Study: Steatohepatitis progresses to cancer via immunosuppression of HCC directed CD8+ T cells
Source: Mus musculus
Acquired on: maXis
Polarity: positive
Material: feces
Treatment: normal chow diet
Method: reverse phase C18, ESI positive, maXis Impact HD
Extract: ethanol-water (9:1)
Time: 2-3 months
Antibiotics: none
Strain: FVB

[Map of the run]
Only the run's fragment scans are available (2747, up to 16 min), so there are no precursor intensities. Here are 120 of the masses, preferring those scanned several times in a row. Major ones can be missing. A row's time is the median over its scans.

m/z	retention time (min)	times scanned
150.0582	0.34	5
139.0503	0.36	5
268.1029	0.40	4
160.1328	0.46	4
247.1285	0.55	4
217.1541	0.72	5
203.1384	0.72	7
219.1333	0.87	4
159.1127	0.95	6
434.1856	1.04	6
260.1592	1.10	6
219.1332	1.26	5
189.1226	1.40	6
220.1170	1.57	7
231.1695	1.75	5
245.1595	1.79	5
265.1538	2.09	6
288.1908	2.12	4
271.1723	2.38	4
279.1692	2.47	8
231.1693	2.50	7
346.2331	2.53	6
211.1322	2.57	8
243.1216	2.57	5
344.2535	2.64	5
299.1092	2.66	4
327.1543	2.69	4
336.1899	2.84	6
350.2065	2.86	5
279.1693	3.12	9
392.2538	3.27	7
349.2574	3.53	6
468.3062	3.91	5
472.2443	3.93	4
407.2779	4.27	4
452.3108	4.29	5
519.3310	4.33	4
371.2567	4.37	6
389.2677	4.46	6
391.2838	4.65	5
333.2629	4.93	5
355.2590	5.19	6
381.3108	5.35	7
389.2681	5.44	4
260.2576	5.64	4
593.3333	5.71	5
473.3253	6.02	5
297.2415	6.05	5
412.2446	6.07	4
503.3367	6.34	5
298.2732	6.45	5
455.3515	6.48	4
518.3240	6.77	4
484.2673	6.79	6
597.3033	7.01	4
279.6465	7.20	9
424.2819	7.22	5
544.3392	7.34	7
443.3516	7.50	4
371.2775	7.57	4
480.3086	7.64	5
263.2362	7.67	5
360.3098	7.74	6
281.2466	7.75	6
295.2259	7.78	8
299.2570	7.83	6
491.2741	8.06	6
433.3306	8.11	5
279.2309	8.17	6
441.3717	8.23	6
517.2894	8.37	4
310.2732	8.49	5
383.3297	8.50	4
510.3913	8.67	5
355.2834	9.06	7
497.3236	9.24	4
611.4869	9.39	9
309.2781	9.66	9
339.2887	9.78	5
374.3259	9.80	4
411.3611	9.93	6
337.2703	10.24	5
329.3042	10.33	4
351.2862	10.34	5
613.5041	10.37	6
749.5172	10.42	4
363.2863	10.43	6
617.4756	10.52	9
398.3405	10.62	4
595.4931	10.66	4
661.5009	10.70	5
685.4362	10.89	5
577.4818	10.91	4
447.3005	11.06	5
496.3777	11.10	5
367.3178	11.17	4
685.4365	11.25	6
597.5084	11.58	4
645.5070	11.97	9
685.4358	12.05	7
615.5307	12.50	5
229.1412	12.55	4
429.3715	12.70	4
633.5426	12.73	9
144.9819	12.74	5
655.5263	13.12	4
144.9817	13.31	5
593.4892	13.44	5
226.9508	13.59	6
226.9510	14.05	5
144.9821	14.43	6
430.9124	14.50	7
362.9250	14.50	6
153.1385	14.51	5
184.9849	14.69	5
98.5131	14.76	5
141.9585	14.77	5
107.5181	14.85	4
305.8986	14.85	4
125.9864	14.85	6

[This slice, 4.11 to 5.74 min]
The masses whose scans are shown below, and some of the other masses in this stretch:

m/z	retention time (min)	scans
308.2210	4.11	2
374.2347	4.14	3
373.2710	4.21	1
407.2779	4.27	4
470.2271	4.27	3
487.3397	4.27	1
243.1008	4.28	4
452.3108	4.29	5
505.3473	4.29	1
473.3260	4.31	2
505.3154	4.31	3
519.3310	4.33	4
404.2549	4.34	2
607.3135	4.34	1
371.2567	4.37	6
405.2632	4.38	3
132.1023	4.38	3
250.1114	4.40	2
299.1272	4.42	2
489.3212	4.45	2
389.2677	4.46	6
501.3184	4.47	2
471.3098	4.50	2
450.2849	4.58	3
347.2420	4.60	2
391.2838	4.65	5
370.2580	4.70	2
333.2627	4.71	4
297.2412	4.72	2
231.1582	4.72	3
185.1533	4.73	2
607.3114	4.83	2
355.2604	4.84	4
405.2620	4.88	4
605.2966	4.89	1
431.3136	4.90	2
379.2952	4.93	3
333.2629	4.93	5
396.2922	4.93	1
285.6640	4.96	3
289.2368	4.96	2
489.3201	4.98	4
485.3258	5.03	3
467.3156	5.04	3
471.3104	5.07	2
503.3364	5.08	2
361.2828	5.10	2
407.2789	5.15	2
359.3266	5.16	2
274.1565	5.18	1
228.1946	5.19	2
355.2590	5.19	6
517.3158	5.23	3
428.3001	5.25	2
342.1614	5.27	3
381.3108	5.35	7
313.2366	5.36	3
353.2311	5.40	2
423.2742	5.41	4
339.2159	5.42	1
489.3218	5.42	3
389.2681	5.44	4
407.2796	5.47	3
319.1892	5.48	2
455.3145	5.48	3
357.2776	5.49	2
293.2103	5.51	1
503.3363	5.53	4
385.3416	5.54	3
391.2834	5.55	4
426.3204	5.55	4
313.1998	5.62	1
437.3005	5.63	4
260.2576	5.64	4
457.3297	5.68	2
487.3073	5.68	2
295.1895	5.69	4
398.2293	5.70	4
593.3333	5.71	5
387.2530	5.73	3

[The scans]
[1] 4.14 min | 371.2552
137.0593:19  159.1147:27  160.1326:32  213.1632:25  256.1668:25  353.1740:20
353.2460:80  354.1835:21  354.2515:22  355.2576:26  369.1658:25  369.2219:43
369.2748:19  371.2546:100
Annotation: Best ion formula, uncertain: C22H36NaO3+.

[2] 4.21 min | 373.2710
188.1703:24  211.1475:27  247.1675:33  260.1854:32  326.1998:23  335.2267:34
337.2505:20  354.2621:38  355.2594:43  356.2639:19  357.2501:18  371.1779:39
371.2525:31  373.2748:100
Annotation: The ion is C24H37O3+. This scan alone may not settle the call. Some main peaks are unassigned, so the spectrum may be mixed.

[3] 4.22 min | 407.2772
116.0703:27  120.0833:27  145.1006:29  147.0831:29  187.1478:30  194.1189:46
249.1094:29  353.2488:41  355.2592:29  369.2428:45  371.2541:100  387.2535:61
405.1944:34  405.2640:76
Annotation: Low-mass fragments fit 145.1006 C11H13+, 116.0703 C5H10NO2+. Formula: undetermined. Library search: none.

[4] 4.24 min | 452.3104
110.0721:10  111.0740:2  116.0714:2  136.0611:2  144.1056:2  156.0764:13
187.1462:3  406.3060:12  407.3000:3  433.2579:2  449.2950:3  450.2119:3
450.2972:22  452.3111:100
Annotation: Ion C24H42N3O5+, likely [M+H]+ of C24H41N3O5; structure open. Confidence 0.73.
Ranked candidates for C24H41N3O5 [M+H]+: O=C(O)CCCCCCCCCCCCCCCCC(=O)NC(Cc1cnc[nH]1)C(=O)O (in silico): 11% | other: 89%
Peak formulas, by exact mass: 110.0721 = C5H8N3+ | 116.0714 = C5H10NO2+ | 136.0611 = C4H10NO4+ | 156.0764 = C6H10N3O2+ | 406.3060 = C23H40N3O3+ (CH2O2 lost) | 452.3111 = C24H42N3O5+ (precursor)

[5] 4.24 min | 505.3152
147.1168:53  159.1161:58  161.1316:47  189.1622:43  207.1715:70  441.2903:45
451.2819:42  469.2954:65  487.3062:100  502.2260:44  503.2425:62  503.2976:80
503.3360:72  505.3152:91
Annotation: Mass differences fit H2O to 487.3062, 2 H2O to 469.2954. Low-mass fragments fit 159.1161 C12H15+, 147.1168 C11H15+. Formula: undetermined. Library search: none.

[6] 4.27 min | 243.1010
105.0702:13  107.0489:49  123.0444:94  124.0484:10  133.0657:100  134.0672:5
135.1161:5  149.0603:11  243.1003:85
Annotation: Ion C15H15O3+, likely [M+H]+ of C15H14O3; structure open. This scan alone may not settle the call. Confidence 0.71.
Ranked candidates for C15H14O3 [M+H]+: Equol, Oc1ccc(C2COc3cc(O)ccc3C2)cc1: 23% | 2-(3-hydroxyphenyl)-3,4-dihydro-2H-chromen-7-ol, Oc1cccc(C2CCc3ccc(O)cc3O2)c1: 3% | other: 74%
Peak formulas, by exact mass: 105.0702 = C8H9+ | 107.0489 = C7H7O+ | 123.0444 = C7H7O2+ | 133.0657 = C9H9O+ | 149.0603 = C9H9O2+ (C6H6O lost) | 243.1003 = C15H15O3+ (precursor)

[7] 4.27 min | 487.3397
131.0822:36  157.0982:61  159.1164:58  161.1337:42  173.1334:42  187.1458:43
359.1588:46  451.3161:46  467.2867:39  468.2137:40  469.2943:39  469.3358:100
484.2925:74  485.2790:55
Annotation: Low-mass fragments fit 159.1164 C12H15+. Formula: undetermined. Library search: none.

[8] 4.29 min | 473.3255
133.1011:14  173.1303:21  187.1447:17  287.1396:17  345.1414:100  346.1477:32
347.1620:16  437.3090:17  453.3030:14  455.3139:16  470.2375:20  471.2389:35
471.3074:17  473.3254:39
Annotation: Low-mass fragments fit 133.1011 C10H13+. Formula: undetermined. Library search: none.

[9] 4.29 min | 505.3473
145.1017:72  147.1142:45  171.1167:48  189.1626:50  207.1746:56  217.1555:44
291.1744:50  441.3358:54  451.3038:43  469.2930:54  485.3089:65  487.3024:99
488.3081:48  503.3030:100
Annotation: Low-mass fragments fit 171.1167 C13H15+, 145.1017 C11H13+. Formula: undetermined. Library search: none.

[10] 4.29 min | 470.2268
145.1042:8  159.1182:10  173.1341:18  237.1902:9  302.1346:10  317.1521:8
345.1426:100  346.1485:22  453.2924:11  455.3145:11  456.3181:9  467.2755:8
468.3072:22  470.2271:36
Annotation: Formula: undetermined. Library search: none.

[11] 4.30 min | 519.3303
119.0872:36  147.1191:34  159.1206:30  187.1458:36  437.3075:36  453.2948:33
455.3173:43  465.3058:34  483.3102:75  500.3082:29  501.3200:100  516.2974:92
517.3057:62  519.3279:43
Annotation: Mass differences fit H2O to 501.3200, 2 H2O to 483.3102. Formula: undetermined. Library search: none.

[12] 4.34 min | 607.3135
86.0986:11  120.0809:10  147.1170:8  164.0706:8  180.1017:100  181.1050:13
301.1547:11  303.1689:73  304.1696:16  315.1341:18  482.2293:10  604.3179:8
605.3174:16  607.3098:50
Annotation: Ion C33H43N4O7+, likely [M+H]+ of C33H42N4O7; structure open. Confidence 0.82. Class: Tetrapyrroles and derivatives.
Peak formulas, by exact mass: 120.0809 = C8H10N+ | 147.1170 = C11H15+ | 164.0706 = C9H10NO2+ | 180.1017 = C10H14NO2+ | 301.1547 = C17H21N2O3+ | 303.1689 = C17H23N2O3+ | 315.1341 = C17H19N2O4+ | 482.2293 = C26H32N3O6+ | 607.3098 = C33H43N4O7+ (precursor)

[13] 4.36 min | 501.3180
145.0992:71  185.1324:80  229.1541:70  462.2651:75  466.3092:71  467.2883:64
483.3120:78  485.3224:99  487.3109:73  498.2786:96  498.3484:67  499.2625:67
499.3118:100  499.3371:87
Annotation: Best ion formula, uncertain: C30H45O6+. This scan alone may not settle the call. Some main peaks are unassigned, so the spectrum may be mixed.

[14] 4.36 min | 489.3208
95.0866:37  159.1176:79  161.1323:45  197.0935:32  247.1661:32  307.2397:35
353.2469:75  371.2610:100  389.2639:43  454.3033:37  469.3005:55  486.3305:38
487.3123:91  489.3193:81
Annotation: Best ion formula, uncertain: C29H45O6+.

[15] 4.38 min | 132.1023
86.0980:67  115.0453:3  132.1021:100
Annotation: Best ion formula, uncertain: C6H14NO2+. This scan alone may not settle the call.

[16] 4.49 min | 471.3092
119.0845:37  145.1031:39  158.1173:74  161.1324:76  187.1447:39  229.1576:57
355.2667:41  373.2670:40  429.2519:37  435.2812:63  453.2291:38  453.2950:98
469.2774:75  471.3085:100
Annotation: The ion is C29H43O5+.

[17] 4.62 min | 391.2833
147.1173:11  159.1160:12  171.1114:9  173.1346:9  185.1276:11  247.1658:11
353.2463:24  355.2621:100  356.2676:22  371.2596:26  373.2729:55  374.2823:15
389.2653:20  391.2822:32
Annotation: The ion is C24H39O4+. Confidence 1.00. Class: Steroids and steroid derivatives.
Peak formulas, by exact mass: 147.1173 = C11H15+ | 159.1160 = C12H15+ | 355.2621 = C24H35O2+ (2 H2O lost) | 373.2729 = C24H37O3+ (H2O lost) | 374.2823 = C24H38O3+• | 391.2822 = C24H39O4+ (precursor)

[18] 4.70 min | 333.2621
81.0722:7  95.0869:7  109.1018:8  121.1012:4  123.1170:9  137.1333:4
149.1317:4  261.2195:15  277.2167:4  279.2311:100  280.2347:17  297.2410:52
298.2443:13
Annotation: Ion C18H37O5+, likely [M+H]+ of C18H36O5; structure open. Confidence 0.99. Class: Fatty Acyls.
Peak formulas, by exact mass: 109.1018 = C8H13+ | 121.1012 = C9H13+ | 123.1170 = C9H15+ | 137.1333 = C10H17+ | 149.1317 = C11H17+ | 279.2311 = C18H31O2+ (3 H2O lost) | 297.2410 = C18H33O3+ (2 H2O lost)

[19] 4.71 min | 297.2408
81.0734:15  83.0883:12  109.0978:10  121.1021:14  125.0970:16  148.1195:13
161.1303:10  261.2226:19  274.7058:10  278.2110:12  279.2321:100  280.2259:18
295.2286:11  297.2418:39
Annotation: Elutes with scan 18, and together they fit one molecule, C18H36O5, as [M+H]+ there and [M+H-2H2O]+ here. So this ion is probably C18H33O3+.
Peak formulas, by exact mass: 121.1021 = C9H13+ | 125.0970 = C8H13O+ | 261.2226 = C18H29O+ (2 H2O lost) | 279.2321 = C18H31O2+ (H2O lost) | 297.2418 = C18H33O3+ (precursor)

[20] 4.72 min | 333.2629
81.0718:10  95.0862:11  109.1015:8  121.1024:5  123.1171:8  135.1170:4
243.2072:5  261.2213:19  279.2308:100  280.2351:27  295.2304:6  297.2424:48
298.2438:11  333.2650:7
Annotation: Ion C18H37O5+, likely [M+H]+ of C18H36O5; structure open. Confidence 0.98. Class: Fatty Acyls.
Peak formulas, by exact mass: 95.0862 = C7H11+ | 109.1015 = C8H13+ | 123.1171 = C9H15+ | 135.1170 = C10H15+ | 261.2213 = C18H29O+ | 279.2308 = C18H31O2+ (3 H2O lost) | 297.2424 = C18H33O3+ (2 H2O lost) | 333.2650 = C18H37O5+ (precursor)

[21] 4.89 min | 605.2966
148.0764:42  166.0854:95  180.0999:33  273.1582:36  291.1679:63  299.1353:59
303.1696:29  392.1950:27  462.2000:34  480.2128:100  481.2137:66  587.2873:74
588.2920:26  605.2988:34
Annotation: Ion C33H41N4O7+, likely [M+H]+ of C33H40N4O7; structure open. Confidence 0.92. Class: Tetrapyrroles and derivatives.
Peak formulas, by exact mass: 148.0764 = C9H10NO+ | 166.0854 = C9H12NO2+ | 299.1353 = C12H19N4O5+ | 303.1696 = C17H23N2O3+ | 462.2000 = C26H28N3O5+ | 480.2128 = C26H30N3O6+ | 481.2137 = C30H29N2O4+ | 587.2873 = C33H39N4O6+ (H2O lost) | 605.2988 = C33H41N4O7+ (precursor)

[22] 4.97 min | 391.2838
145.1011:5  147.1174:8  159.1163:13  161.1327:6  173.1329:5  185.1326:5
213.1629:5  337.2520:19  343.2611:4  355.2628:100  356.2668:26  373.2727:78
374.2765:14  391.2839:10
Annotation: The ion is C24H39O4+. Confidence 1.00. Class: Steroids and steroid derivatives.
Peak formulas, by exact mass: 145.1011 = C11H13+ | 147.1174 = C11H15+ | 159.1163 = C12H15+ | 161.1327 = C12H17+ | 173.1329 = C13H17+ | 185.1326 = C14H17+ | 213.1629 = C16H21+ | 337.2520 = C24H33O+ (3 H2O lost) | 355.2628 = C24H35O2+ (2 H2O lost) | 373.2727 = C24H37O3+ (H2O lost) | 391.2839 = C24H39O4+ (precursor)

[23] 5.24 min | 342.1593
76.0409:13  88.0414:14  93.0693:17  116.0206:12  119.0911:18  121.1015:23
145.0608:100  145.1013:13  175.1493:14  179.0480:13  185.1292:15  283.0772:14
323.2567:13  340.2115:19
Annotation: Low-mass fragments fit 145.1013 C11H13+, 145.0608 C5H9N2O3+, 121.1015 C9H13+, 93.0693 C7H9+. Formula: undetermined. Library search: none.

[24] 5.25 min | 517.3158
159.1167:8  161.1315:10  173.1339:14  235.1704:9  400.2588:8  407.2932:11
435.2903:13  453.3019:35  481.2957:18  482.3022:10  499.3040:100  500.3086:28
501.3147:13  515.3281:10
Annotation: Ion C30H45O7+, likely [M+H]+ of C30H44O7; structure open. Confidence 0.95.
Peak formulas, by exact mass: 159.1167 = C12H15+ | 161.1315 = C12H17+ | 235.1704 = C15H23O2+ | 407.2932 = C28H39O2+ | 435.2903 = C29H39O3+ | 453.3019 = C29H41O4+ (CH2O2 + H2O lost) | 481.2957 = C30H41O5+ (2 H2O lost) | 482.3022 = C30H42O5+• | 499.3040 = C30H43O6+ (H2O lost)

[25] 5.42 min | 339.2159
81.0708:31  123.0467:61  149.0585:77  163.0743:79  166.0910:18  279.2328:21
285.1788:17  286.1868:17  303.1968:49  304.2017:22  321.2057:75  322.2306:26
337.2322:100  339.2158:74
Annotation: Best ion formula, uncertain: C19H31O5+. Some main peaks are unassigned, so the spectrum may be mixed.

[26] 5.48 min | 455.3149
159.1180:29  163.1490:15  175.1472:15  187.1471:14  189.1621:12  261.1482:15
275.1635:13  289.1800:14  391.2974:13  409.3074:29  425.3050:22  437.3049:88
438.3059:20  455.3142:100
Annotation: The ion is C29H43O4+. Confidence 1.00.
Peak formulas, by exact mass: 163.1490 = C12H19+ | 175.1472 = C13H19+ | 261.1482 = C16H21O3+ | 275.1635 = C17H23O3+ | 289.1800 = C18H25O3+ | 425.3050 = C28H41O3+ (CH2O lost) | 437.3049 = C29H41O3+ (H2O lost) | 455.3142 = C29H43O4+ (precursor)

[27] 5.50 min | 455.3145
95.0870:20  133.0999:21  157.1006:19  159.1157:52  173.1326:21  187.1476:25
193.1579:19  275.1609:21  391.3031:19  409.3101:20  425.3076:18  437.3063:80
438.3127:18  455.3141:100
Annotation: The ion is C29H43O4+. Confidence 1.00.
Peak formulas, by exact mass: 157.1006 = C12H13+ | 173.1326 = C13H17+ | 187.1476 = C14H19+ | 193.1579 = C13H21O+ | 409.3101 = C28H41O2+ (CH2O2 lost) | 437.3063 = C29H41O3+ (H2O lost) | 438.3127 = C29H42O3+• | 455.3141 = C29H43O4+ (precursor)

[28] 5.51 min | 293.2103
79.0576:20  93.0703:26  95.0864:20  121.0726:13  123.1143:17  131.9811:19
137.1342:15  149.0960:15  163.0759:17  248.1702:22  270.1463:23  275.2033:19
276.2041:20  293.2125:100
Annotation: The ion is C18H29O3+. Some main peaks are unassigned, so the spectrum may be mixed.

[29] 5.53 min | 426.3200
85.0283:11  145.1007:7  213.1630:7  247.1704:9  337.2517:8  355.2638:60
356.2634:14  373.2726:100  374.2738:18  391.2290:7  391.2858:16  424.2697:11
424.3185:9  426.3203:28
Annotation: [M+NH4]+ of C24H40O5; probably cholic acid, CC(CCC(=O)O)C1CCC2C3C(O)CC4CC(O)CCC4(C)C3CC(O)C12C or a near isomer. Confidence 0.89. Class: Steroids and steroid derivatives.
Ranked candidates for C24H40O5 [M+NH4]+: cholic acid, CC(CCC(=O)O)C1CCC2C3C(O)CC4CC(O)CCC4(C)C3CC(O)C12C: 35% | Muricholic acid, CC(CCC(=O)O)C1CCC2C3C(O)C(O)C4CC(O)CCC4(C)C3CCC12C: 16% | 1,3,12-Trihydroxycholan-24-oic acid, CC(CCC(=O)O)C1CCC2C3CCC4CC(O)CC(O)C4(C)C3CC(O)C12C: 5% | avicholic acid, CC(CCC(=O)O)C1C(O)CC2C3C(O)CC4CC(O)CCC4(C)C3CCC21C: 4% | 6a,12a-Dihydroxylithocholic acid, CC(CCC(=O)O)C1CCC2C3CC(O)C4CC(O)CCC4(C)C3CC(O)C12C: 4% | other: 36%
Peak formulas, by exact mass: 85.0283 = C4H5O2+ | 145.1007 = C11H13+ | 213.1630 = C16H21+ | 337.2517 = C24H33O+ | 355.2638 = C24H35O2+ | 373.2726 = C24H37O3+ (2 H2O + NH3 lost) | 391.2858 = C24H39O4+ (H2O + NH3 lost) | 426.3203 = C24H44NO5+ (precursor)

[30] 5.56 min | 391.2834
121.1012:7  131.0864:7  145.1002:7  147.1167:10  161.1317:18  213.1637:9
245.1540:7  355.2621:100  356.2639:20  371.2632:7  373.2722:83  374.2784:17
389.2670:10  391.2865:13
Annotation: Elutes with scan 29, and together they fit one molecule, C24H40O5, as [M+NH4]+ there and [M+H-H2O]+ here. The ion is then C24H39O4+.
Peak formulas, by exact mass: 121.1012 = C9H13+ | 131.0864 = C10H11+ | 145.1002 = C11H13+ | 147.1167 = C11H15+ | 161.1317 = C12H17+ | 213.1637 = C16H21+ | 245.1540 = C16H21O2+ | 355.2621 = C24H35O2+ (2 H2O lost) | 373.2722 = C24H37O3+ (H2O lost) | 391.2865 = C24H39O4+ (precursor)

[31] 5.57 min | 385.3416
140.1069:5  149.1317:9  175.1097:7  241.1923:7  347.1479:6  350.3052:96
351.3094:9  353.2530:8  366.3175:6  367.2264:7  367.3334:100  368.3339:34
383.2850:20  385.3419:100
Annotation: The ion is C22H45N2O3+. Confidence 0.92.
Peak formulas, by exact mass: 140.1069 = C8H14NO+ | 149.1317 = C11H17+ | 350.3052 = C22H40NO2+ (H2O + NH3 lost) | 367.3334 = C22H43N2O2+ (H2O lost) | 385.3419 = C22H45N2O3+ (precursor)

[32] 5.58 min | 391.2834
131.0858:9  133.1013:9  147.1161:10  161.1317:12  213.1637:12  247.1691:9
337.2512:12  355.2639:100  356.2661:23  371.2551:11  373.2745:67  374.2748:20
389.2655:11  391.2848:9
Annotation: Appears at about the same time as scan 29, and together they fit one molecule, C24H40O5, as [M+NH4]+ there and [M+H-H2O]+ here. The ion is then C24H39O4+.
Peak formulas, by exact mass: 131.0858 = C10H11+ | 133.1013 = C10H13+ | 147.1161 = C11H15+ | 161.1317 = C12H17+ | 213.1637 = C16H21+ | 247.1691 = C16H23O2+ | 337.2512 = C24H33O+ (3 H2O lost) | 355.2639 = C24H35O2+ (2 H2O lost) | 373.2745 = C24H37O3+ (H2O lost) | 391.2848 = C24H39O4+ (precursor)

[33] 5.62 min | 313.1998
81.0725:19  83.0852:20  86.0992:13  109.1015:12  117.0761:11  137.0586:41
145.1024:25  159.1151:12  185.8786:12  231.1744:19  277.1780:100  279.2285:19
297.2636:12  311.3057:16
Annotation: Best ion formula, uncertain: C17H29O5+. This ion alone may not settle the call.

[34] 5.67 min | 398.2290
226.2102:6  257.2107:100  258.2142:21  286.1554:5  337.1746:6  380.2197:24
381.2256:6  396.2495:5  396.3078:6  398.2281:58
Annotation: lysophosphatidylethanolamine; LPE 12:0; C17H36NO7P; [M+H]+.
Peak formulas, by exact mass: 257.2107 = C15H29O3+ | 286.1554 = C14H25NO3P+ | 380.2197 = C17H35NO6P+ (H2O lost) | 398.2281 = C17H37NO7P+ (precursor)

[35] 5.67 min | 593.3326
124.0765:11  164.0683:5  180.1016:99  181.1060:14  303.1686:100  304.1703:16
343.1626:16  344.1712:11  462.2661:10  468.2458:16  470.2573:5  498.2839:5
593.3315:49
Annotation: Ion C33H45N4O6+, likely [M+H]+ of C33H44N4O6; structure open. Confidence 0.95. Class: Tetrapyrroles and derivatives.
Ranked candidates for C33H44N4O6 [M+H]+: Urobilinogen, CCC1=C(C)C(Cc2[nH]c(Cc3[nH]c(CC4NC(=O)C(C)=C4CC)c(C)c3CCC(=O)O)c(CCC(=O)O)c2C)NC1=O: 47% | CCC1=C(C)C(Cc2[nH]c(Cc3[nH]c(CC4NC(=O)C(CC)=C4C)c(C)c3CCC(=O)O)c(CCC(=O)O)c2C)NC1=O: 14% | other: 39%
Peak formulas, by exact mass: 124.0765 = C7H10NO+ | 180.1016 = C10H14NO2+ | 343.1626 = C14H23N4O6+ | 498.2839 = C29H40NO6+ (C4H5N3 lost) | 593.3315 = C33H45N4O6+ (precursor)

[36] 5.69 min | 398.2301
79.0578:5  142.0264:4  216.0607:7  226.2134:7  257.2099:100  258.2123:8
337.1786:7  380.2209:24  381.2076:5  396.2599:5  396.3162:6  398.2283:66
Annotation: [M+H]+ of LPE 12:0, C17H36NO7P (rule-based lipid annotation).
Peak formulas, by exact mass: 142.0264 = C2H9NO4P+ | 257.2099 = C15H29O3+ | 337.1786 = C15H30O6P+ (C2H7NO lost) | 380.2209 = C17H35NO6P+ (H2O lost) | 398.2283 = C17H37NO7P+ (precursor)

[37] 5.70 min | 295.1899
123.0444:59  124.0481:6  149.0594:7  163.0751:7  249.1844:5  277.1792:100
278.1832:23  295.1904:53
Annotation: Ion C17H27O4+, likely [M+H]+ of C17H26O4; structure open. Confidence 0.94.
Ranked candidates for C17H26O4 [M+H]+: O=C(O)CCCCCCCCCCc1cc(O)cc(O)c1 (in silico): 20% | 11-(3,4-dihydroxyphenyl)undecanoic acid, O=C(O)CCCCCCCCCCc1ccc(O)c(O)c1: 4% | other: 76%
Peak formulas, by exact mass: 123.0444 = C7H7O2+ | 149.0594 = C9H9O2+ | 163.0751 = C10H11O2+ | 249.1844 = C16H25O2+ (CH2O2 lost) | 277.1792 = C17H25O3+ (H2O lost) | 295.1904 = C17H27O4+ (precursor)

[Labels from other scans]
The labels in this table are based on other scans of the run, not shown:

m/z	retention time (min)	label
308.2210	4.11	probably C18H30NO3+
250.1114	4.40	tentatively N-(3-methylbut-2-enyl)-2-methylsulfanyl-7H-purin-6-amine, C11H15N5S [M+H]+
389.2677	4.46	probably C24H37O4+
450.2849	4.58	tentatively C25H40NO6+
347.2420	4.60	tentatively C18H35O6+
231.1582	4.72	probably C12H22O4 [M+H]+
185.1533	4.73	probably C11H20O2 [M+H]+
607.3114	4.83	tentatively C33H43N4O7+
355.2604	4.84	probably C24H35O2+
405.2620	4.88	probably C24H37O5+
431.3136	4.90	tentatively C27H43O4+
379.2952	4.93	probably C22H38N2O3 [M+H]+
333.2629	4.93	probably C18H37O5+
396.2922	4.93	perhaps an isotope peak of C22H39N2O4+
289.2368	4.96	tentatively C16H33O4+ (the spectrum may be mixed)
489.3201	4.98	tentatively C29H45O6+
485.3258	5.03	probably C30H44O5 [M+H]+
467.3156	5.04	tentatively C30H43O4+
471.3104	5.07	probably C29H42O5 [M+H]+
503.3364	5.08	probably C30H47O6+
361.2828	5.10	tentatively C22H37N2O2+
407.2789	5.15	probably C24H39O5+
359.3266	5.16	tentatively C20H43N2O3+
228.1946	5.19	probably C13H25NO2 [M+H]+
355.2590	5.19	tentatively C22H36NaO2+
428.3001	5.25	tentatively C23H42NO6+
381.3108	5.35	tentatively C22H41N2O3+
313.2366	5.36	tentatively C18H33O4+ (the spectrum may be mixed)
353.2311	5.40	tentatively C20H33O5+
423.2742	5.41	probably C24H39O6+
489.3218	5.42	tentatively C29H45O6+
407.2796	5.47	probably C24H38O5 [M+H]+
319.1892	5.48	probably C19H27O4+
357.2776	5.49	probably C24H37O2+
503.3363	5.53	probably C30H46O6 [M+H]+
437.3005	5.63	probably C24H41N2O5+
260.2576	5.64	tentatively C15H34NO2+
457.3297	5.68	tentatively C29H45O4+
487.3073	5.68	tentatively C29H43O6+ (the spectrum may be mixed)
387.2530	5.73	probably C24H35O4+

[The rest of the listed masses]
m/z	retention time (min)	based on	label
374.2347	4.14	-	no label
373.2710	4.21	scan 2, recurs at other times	probably C24H37O3+ (the spectrum may be mixed) (perhaps background, or a peak's tail)
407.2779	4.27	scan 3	no label
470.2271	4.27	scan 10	no label
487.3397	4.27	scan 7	no label
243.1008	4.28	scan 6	probably C15H14O3 [M+H]+
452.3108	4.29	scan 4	probably C24H41N3O5 [M+H]+
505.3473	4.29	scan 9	no label
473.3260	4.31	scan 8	no label
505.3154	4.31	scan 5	no label
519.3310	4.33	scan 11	no label
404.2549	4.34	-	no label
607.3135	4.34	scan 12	probably C33H42N4O7 [M+H]+
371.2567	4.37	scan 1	tentatively C22H36NaO3+
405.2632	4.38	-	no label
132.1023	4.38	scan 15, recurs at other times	tentatively C6H14NO2+ (perhaps background, or a peak's tail)
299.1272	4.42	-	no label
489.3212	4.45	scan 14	tentatively C29H45O6+
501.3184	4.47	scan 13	tentatively C30H45O6+ (the spectrum may be mixed)
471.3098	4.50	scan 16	probably C29H43O5+
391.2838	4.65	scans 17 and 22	C24H39O4+
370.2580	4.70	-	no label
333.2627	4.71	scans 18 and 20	probably C18H36O5 [M+H]+
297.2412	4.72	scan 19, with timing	probably [M+H-2H2O]+ of the molecule that gives 333.2627 (C18H36O5)
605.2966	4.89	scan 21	probably C33H40N4O7 [M+H]+
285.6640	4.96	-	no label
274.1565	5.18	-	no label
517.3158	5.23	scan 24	probably C30H44O7 [M+H]+
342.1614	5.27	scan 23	no label
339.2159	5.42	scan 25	tentatively C19H31O5+ (the spectrum may be mixed)
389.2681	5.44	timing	probably [M+H-H2O]+ of the molecule that gives 407.2796 (C24H38O5)
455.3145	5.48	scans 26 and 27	C29H43O4+
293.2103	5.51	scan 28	probably C18H29O3+ (the spectrum may be mixed)
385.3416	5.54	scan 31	C22H45N2O3+
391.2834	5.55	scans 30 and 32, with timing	probably [M+H-H2O]+ of the molecule that gives 426.3204 (likely cholic acid or an isomer)
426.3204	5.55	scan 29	likely cholic acid or an isomer, C24H40O5 [M+NH4]+
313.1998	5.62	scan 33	tentatively C17H29O5+
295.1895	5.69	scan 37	probably C17H26O4 [M+H]+
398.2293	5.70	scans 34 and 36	LPE 12:0, C17H36NO7P [M+H]+
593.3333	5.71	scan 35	probably C33H44N4O6 [M+H]+

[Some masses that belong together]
- At 4.71 min, 2 masses probably come from one molecule, C18H36O5: 333.2627 [M+H]+ and 297.2412 [M+H-2H2O]+.
- At 5.47 min, 2 masses probably come from one molecule, C24H38O5: 407.2796 [M+H]+ and 389.2681 [M+H-H2O]+.
- At 5.55 min, 2 masses probably come from one molecule, likely cholic acid or an isomer (C24H40O5): 426.3204 [M+NH4]+ and 391.2834 [M+H-H2O]+.